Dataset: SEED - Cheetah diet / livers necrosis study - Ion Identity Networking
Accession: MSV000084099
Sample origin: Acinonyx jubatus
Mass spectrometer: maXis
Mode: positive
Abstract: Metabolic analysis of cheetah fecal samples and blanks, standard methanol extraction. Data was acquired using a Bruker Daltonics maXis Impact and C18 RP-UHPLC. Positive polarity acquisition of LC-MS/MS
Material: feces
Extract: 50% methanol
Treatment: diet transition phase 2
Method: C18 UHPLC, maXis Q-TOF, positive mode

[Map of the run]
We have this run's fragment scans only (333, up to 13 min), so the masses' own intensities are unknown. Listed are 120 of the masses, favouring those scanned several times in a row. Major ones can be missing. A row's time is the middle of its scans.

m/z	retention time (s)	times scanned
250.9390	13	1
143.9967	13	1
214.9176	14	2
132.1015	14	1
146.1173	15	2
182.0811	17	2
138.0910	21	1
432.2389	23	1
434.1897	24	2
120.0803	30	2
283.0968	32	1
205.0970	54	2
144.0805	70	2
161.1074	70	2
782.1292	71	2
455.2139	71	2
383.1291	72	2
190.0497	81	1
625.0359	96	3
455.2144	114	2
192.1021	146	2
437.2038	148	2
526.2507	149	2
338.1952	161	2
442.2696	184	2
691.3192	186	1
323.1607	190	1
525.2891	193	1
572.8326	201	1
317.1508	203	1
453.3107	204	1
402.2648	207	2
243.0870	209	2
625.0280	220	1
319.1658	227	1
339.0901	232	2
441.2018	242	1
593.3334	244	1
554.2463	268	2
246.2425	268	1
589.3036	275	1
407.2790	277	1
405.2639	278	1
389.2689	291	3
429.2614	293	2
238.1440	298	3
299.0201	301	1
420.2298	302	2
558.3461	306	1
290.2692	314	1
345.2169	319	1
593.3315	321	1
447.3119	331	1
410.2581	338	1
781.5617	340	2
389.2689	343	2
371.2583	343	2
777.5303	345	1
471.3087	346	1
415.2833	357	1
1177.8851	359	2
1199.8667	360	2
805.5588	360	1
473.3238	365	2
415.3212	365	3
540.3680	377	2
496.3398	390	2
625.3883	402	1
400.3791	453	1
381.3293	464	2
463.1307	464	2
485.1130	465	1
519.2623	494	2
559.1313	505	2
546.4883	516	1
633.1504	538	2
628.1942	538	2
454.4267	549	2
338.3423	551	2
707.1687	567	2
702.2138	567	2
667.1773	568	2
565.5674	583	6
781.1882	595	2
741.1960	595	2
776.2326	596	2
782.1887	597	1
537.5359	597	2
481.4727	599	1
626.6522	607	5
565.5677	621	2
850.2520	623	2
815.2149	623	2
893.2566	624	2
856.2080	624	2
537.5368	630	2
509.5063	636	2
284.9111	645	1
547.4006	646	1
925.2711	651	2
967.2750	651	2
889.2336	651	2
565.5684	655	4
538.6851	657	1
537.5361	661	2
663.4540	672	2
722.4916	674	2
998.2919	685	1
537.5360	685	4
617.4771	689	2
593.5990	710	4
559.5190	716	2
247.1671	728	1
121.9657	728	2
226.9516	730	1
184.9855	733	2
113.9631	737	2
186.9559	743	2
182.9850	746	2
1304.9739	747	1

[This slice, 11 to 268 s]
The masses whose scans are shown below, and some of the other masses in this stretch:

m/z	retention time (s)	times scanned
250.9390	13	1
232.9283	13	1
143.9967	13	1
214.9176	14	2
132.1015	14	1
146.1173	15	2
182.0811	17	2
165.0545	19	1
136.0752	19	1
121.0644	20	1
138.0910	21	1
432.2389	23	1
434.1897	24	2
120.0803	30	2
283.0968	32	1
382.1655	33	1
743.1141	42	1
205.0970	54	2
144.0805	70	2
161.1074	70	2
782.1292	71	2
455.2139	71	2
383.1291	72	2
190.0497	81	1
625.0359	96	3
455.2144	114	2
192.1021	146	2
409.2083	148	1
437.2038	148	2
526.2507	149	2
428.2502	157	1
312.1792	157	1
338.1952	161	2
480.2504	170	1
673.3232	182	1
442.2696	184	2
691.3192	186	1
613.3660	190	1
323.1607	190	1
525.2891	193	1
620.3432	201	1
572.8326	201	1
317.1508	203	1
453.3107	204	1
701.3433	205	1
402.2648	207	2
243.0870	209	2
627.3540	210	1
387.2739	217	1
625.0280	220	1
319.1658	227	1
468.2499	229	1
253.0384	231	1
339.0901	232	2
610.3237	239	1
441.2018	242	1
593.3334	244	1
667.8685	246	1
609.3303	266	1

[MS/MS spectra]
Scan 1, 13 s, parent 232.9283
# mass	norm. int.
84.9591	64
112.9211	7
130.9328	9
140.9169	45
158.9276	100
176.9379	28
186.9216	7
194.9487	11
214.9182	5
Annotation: Reads as inorganic or metal-containing ion. Confidence 0.80.

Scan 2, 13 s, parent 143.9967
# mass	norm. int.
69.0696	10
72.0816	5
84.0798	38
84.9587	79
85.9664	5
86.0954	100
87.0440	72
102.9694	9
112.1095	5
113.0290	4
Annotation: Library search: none. No formula scored well.

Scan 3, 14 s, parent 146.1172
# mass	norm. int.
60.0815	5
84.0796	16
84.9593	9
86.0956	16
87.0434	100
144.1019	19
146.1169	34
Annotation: Tentatively Acetylcholine, CC(=O)OCC[N+](C)(C)C (C7H16NO2, [M]+). Confidence 0.57.
Annotated peaks:
  60.0815 C3H10N+ (C4H6O2 lost)
  86.0956 C5H12N+ (C2H4O2 lost)
  87.0434 C4H7O2+ (C3H9N lost)
  146.1169 precursor
Candidates for C7H16NO2 [M]+, with the chance of each:
  57% Acetylcholine, CC(=O)OCC[N+](C)(C)C
  9% Deoxycarnitine, C[N+](C)(C)CCCC(=O)O
  34% other

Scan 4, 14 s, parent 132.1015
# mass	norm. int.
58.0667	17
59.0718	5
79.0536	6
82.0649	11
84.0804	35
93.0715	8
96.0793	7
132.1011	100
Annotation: Likely formula C6H13NO2 ([M+H]+, ion C6H14NO2+). Confidence 0.90.
Annotated peaks:
  79.0536 C6H7+ (2 H2O + NH3 lost)
  82.0649 C5H8N+
  84.0804 C5H10N+ (CH4O2 lost)
  132.1011 precursor

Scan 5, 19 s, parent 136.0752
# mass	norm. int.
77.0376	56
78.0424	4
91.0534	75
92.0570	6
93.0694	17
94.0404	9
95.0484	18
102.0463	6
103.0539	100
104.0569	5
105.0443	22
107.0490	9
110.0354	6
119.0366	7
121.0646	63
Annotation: The ion is C8H10NO+. May be an in-source fragment.

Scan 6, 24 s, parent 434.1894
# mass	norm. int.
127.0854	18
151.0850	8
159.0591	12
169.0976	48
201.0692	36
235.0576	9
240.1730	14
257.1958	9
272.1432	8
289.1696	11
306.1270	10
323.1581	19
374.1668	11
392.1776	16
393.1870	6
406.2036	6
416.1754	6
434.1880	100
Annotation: Likely formula C17H31N5O4S2 ([M+H]+, ion C17H32N5O4S2+). Confidence 0.83. Class: Carboxylic acids and derivatives.
Annotated peaks:
  151.0850 C6H9N5+•
  159.0591 C6H11N2OS+
  169.0976 C8H13N2O2+
  257.1958 C12H25N4O2+ (C5H7NO2S2 lost)
  272.1432 C12H22N3O2S+ (C5H10N2O2S lost)
  289.1696 C12H25N4O2S+ (C5H7NO2S lost)
  306.1270 C15H20N3O2S+
  374.1668 C15H28N5O2S2+ (C2H4O2 lost)
  392.1776 C15H30N5O3S2+ (C2H2O lost)
  434.1880 precursor

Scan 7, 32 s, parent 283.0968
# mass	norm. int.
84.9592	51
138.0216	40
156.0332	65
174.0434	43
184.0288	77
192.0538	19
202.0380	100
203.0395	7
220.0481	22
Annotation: Likely calcium adduct ion: CaC11H19N2O4+. Confidence 0.78.

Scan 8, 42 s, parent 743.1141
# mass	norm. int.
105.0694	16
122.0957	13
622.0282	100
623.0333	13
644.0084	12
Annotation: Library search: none. No formula scored well. Fragments with one fitting formula: 122.0957 C8H12N+, 105.0694 C8H9+.

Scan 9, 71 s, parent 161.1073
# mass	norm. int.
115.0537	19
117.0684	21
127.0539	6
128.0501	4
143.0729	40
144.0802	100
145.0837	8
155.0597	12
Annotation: Likely Tryptamine, NCCc1c[nH]c2ccccc12 (C10H12N2, [M+H]+). Confidence 0.83. Class: Indoles and derivatives.
Annotated peaks:
  115.0537 C9H7+ (CH6N2 lost)
  143.0729 C10H9N+•
  144.0802 C10H10N+ (NH3 lost)
Candidates for C10H12N2 [M+H]+, with the chance of each:
  83% Tryptamine, NCCc1c[nH]c2ccccc12
  17% other

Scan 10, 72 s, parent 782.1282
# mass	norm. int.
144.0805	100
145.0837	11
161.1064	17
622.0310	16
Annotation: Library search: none. No formula scored well. Fragments with one fitting formula: 161.1064 C10H13N2+, 144.0805 C10H10N+.

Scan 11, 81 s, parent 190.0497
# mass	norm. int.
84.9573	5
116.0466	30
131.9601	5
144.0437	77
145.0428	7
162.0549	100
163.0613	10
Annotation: Likely Kynurenic acid, O=C(O)c1cc(=O)c2ccccc2[nH]1 (C10H7NO3, [M+H]+). Confidence 0.79. Class: Quinolines and derivatives.
Annotated peaks:
  144.0437 C9H6NO+ (CH2O2 lost)
  162.0549 C9H8NO2+ (CO lost)
Candidates for C10H7NO3 [M+H]+, with the chance of each:
  79% Kynurenic acid, O=C(O)c1cc(=O)c2ccccc2[nH]1
  5% 8-hydroxy-2-quinolinecarboxylic acid, O=C(O)c1ccc2cccc(O)c2n1
  16% other

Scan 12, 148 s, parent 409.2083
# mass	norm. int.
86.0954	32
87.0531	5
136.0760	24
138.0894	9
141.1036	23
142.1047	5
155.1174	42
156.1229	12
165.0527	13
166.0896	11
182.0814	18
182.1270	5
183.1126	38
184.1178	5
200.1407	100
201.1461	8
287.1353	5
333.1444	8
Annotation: Tentatively Asn-Leu-Tyr, CC(C)CC(NC(=O)C(N)CC(N)=O)C(=O)NC(Cc1ccc(O)cc1)C(=O)O or a related isomer (C19H28N4O6, [M+H]+). Confidence 0.52. Class: Polypeptides.
Annotated peaks:
  86.0954 C5H12N+
  136.0760 C8H10NO+
  155.1174 C8H15N2O+
  165.0527 C7H7N3O2+•
  182.0814 C9H12NO3+
  183.1126 C9H15N2O2+
  287.1353 C11H19N4O5+ (C8H10O lost)
  333.1444 C17H21N2O5+ (C2H8N2O lost)
Candidates for C19H28N4O6 [M+H]+, with the chance of each:
  42% Asn-Leu-Tyr, CC(C)CC(NC(=O)C(N)CC(N)=O)C(=O)NC(Cc1ccc(O)cc1)C(=O)O
  10% Asn-Ile-Tyr, CCC(C)C(NC(=O)C(N)CC(N)=O)C(=O)NC(Cc1ccc(O)cc1)C(=O)O
  48% other

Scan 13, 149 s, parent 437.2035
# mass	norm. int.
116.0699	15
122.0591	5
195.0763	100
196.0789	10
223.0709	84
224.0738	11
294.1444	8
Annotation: Ion formula probably C20H29N4O7+. Confidence 0.58.
Annotated peaks:
  116.0699 C5H10NO2+
  122.0591 C7H8NO+
  195.0763 C9H11N2O3+
  223.0709 C10H11N2O4+
  294.1444 C14H20N3O4+ (C6H9NO3 lost)

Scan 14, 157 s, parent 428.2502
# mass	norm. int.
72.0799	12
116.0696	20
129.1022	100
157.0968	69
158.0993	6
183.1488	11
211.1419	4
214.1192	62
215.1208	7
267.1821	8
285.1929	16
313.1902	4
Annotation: Tentatively CC(C)C(NC(=O)CN)C(=O)NCC(=O)NC(C(=O)N1CCCC1C(=O)O)C(C)C or a related isomer (C19H33N5O6, [M+H]+). Confidence 0.61. Class: Polypeptides.
Annotated peaks:
  72.0799 C4H10N+
  116.0696 C5H10NO2+
  129.1022 C6H13N2O+
  157.0968 C7H13N2O2+
  183.1488 C10H19N2O+
  267.1821 C13H23N4O2+ (C6H11NO4 lost)

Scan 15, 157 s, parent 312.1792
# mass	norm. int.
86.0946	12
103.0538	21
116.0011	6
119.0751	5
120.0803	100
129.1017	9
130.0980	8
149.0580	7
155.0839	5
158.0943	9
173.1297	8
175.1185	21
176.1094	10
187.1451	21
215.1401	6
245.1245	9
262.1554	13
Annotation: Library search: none. No formula scored well. Fragments with one fitting formula: 120.0803 C8H10N+, 103.0538 C8H7+.

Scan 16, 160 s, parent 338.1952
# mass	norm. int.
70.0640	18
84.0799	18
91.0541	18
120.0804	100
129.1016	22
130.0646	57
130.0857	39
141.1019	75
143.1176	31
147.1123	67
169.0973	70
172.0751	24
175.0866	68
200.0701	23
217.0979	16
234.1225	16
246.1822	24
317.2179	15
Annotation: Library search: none. Tentative formulas, best first: C14H24N7O3+, score 0.10. Fragments with one fitting formula: 147.1123 C6H15N2O2+, 143.1176 C7H15N2O+, 141.1019 C7H13N2O+, 130.0646 C9H8N+, 120.0804 C8H10N+, 91.0541 C7H7+, 84.0799 C5H10N+.

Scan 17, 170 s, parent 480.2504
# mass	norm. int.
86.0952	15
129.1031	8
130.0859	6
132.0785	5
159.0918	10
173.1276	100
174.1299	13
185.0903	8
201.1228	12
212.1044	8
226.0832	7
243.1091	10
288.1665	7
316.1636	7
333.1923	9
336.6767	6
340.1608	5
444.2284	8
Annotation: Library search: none. No formula scored well. Fragments with one fitting formula: 159.0918 C10H11N2+, 130.0859 C6H12NO2+.

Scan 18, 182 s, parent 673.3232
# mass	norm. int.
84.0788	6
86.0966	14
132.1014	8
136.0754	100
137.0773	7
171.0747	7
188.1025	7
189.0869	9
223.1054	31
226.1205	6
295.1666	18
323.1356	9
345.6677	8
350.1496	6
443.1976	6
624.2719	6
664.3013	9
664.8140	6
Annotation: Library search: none. No formula scored well. Fragments with one fitting formula: 136.0754 C8H10NO+, 86.0966 C5H12N+.

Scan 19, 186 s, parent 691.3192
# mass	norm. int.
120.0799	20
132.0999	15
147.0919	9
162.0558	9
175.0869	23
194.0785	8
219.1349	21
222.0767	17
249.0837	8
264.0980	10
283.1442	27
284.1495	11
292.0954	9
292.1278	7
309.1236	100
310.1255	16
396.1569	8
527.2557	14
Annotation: Ion formula probably C33H47N4O12+. Confidence 0.71.
Annotated peaks:
  120.0799 C8H10N+
  147.0919 C9H11N2+
  175.0869 C10H11N2O+
  222.0767 C11H12NO4+
  264.0980 C12H14N3O4+
  283.1442 C17H19N2O2+
  292.0954 C18H14NO3+
  292.1278 C14H18N3O4+
  309.1236 C18H17N2O3+
  527.2557 C20H39N4O12+ (C13H8 lost)

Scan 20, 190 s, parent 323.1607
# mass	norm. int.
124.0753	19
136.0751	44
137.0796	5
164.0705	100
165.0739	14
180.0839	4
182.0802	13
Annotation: Ion formula probably C16H23N2O5+. Confidence 0.51.
Annotated peaks:
  124.0753 C7H10NO+ (C9H13NO4 lost)
  136.0751 C8H10NO+ (C8H13NO4 lost)
  164.0705 C9H10NO2+ (C7H13NO3 lost)
  182.0802 C9H12NO3+ (C7H11NO2 lost)

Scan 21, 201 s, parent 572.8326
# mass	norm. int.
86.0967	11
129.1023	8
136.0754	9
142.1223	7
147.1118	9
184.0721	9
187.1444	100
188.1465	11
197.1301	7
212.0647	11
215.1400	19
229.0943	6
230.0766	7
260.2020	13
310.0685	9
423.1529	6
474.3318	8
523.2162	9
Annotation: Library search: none. No formula scored well. Fragments with one fitting formula: 142.1223 C8H16NO+, 136.0754 C8H10NO+, 129.1023 C6H13N2O+, 86.0967 C5H12N+.

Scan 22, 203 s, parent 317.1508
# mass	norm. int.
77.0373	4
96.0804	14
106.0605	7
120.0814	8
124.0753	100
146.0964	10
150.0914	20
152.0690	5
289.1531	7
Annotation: Likely formula C17H20N2O4 ([M+H]+, ion C17H21N2O4+). Confidence 0.90. Class: Carboxylic acids and derivatives.
Annotated peaks:
  96.0804 C6H10N+
  120.0814 C8H10N+ (C9H11NO4 lost)
  124.0753 C7H10NO+ (C10H11NO3 lost)
  146.0964 C10H12N+ (C7H9NO4 lost)
  150.0914 C9H12NO+ (C8H9NO3 lost)
  289.1531 C16H21N2O3+ (CO lost)

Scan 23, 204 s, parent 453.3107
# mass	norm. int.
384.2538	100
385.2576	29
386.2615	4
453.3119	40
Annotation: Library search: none. Tentative formulas, best first: C28H41N2O3+, score 0.29.

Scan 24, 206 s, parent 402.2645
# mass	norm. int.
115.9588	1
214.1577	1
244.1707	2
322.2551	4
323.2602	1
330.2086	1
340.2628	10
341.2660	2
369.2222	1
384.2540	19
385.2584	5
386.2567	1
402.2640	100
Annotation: Ion formula probably C24H36NO4+. This scan alone may not settle the call. Confidence 0.77.
Annotated peaks:
  214.1577 C15H20N+ (C9H16O4 lost)
  340.2628 C23H34NO+ (CH2O3 lost)
  384.2540 C24H34NO3+ (H2O lost)
  402.2640 precursor
Candidates for C24H35NO4 [M+H]+, with the chance of each:
  12% Aspochalasin D, CC1=CC2C=C(C)C(C)C3C(CC(C)C)N=C(O)C23C(=O)C=CC(O)C(O)CC1
  5% CC(=CC1C=C(C)C(C)C2C(CC(C)C)NC(=O)C12C(=O)CCC=O)CCC=O
  83% other

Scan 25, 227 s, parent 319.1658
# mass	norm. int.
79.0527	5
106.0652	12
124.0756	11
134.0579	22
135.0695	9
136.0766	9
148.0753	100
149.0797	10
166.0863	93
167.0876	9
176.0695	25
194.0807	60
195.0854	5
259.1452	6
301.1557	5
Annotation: Likely formula C17H22N2O4 ([M+H]+, ion C17H23N2O4+). Confidence 0.88.
Annotated peaks:
  106.0652 C7H8N+
  124.0756 C7H10NO+ (C10H13NO3 lost)
  148.0753 C9H10NO+ (C8H13NO3 lost)
  166.0863 C9H12NO2+ (C8H11NO2 lost)
  176.0695 C10H10NO2+ (C7H13NO2 lost)
  194.0807 C10H12NO3+ (C7H11NO lost)

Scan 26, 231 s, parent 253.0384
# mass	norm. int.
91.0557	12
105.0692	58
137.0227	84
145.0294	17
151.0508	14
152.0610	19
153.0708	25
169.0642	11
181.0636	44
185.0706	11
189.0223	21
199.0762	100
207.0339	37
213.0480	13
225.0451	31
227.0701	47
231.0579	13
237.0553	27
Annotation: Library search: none. No formula scored well. Mass differences fit CH2O2 + H2O to 189.0223. Fragments with one fitting formula: 105.0692 C8H9+.

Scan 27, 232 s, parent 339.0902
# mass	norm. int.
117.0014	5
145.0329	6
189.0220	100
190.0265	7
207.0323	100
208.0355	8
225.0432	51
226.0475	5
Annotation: Reads as siloxane background ion. Confidence 0.95.

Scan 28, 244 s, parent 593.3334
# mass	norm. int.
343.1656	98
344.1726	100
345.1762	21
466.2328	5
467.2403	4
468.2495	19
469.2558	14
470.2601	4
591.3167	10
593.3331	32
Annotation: Likely formula C33H44N4O6 ([M+H]+, ion C33H45N4O6+). Confidence 0.88. Class: Tetrapyrroles and derivatives.
Annotated peaks:
  343.1656 C19H23N2O4+
  344.1726 C19H24N2O4+•
  466.2328 C26H32N3O5+ (C7H13NO lost)
  468.2495 C26H34N3O5+ (C7H11NO lost)
  593.3331 precursor
Candidates for C33H44N4O6 [M+H]+, with the chance of each:
  12% CCC1=C(C)C(=O)NC1CC1=NC(=Cc2[nH]c(CC3NC(=O)C(CC)C3C)c(C)c2CCC(=O)O)C(CCC(=O)O)=C1C (in silico)
  4% CCC=C(C)C(Cc1[nH]c(C=C2N=C(CC3NC(=O)C(C)=C3CC)C(C)=C2CCC(=O)O)c(CCC(=O)O)c1C)NC=O
  84% other

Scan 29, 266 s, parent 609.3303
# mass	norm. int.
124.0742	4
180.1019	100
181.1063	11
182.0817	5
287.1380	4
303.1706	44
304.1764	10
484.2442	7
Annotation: Likely formula C33H44N4O7 ([M+H]+, ion C33H45N4O7+). Confidence 0.87. Class: Tetrapyrroles and derivatives.
Annotated peaks:
  180.1019 C10H14NO2+
  182.0817 C9H12NO3+
  287.1380 C16H19N2O3+
  303.1706 C17H23N2O3+
  484.2442 C26H34N3O6+ (C7H11NO lost)

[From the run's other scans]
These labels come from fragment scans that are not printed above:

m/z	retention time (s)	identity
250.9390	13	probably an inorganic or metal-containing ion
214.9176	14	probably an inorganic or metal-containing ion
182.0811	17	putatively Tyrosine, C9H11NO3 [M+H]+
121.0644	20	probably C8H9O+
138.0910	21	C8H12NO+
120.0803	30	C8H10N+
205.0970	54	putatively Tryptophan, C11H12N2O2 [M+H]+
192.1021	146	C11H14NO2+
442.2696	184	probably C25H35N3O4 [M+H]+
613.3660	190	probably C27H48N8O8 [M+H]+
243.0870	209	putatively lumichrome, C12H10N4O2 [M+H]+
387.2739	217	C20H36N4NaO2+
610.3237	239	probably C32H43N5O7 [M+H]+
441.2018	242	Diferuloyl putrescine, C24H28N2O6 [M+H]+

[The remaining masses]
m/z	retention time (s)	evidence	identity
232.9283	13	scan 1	probably an inorganic or metal-containing ion
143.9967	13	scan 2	unassigned
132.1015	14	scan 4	probably C6H13NO2 [M+H]+
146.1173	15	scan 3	tentatively Acetylcholine, C7H16NO2 [M]+
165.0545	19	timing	probably [M+H-NH3]+ of the molecule that gives 182.0811 (putatively Tyrosine)
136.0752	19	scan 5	probably C8H10NO+
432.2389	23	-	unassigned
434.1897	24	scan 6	probably C17H31N5O4S2 [M+H]+
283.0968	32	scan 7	probably a calcium adduct ion
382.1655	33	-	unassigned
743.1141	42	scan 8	unassigned
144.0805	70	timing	probably [M+H-NH3]+ of the molecule that gives 161.1074 (likely Tryptamine)
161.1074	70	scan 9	likely Tryptamine, C10H12N2 [M+H]+
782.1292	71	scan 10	unassigned
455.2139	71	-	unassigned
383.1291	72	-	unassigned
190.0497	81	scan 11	likely Kynurenic acid, C10H7NO3 [M+H]+
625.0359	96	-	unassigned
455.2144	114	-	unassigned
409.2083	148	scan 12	tentatively Asn-Leu-Tyr or an isomer, C19H28N4O6 [M+H]+
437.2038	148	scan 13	tentatively C20H29N4O7+
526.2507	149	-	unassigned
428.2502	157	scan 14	tentatively CC(C)C(NC(=O)CN)C(=O)NCC(=O)NC(C(=O)N1CCCC1C(=O)O)C(C)C or an isomer, C19H33N5O6 [M+H]+
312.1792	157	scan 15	unassigned
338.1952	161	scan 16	unassigned
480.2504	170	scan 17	unassigned
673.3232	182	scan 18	unassigned
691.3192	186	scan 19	tentatively C33H47N4O12+
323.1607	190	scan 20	tentatively C16H23N2O5+
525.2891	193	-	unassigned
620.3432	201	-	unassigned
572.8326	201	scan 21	unassigned
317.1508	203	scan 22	probably C17H20N2O4 [M+H]+
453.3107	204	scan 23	unassigned
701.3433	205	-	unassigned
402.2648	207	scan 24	tentatively C24H36NO4+
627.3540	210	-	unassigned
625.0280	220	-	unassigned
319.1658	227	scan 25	probably C17H22N2O4 [M+H]+
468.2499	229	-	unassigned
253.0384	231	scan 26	unassigned
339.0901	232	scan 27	probably a siloxane background ion
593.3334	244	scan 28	probably C33H44N4O6 [M+H]+
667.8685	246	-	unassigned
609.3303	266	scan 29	probably C33H44N4O7 [M+H]+

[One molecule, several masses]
- At 17 s, 2 masses probably come from one molecule, putatively Tyrosine (C9H11NO3): 182.0811 [M+H]+ and 165.0545 [M+H-NH3]+.
- At 70 s, 2 masses probably come from one molecule, likely Tryptamine (C10H12N2): 161.1074 [M+H]+ and 144.0805 [M+H-NH3]+.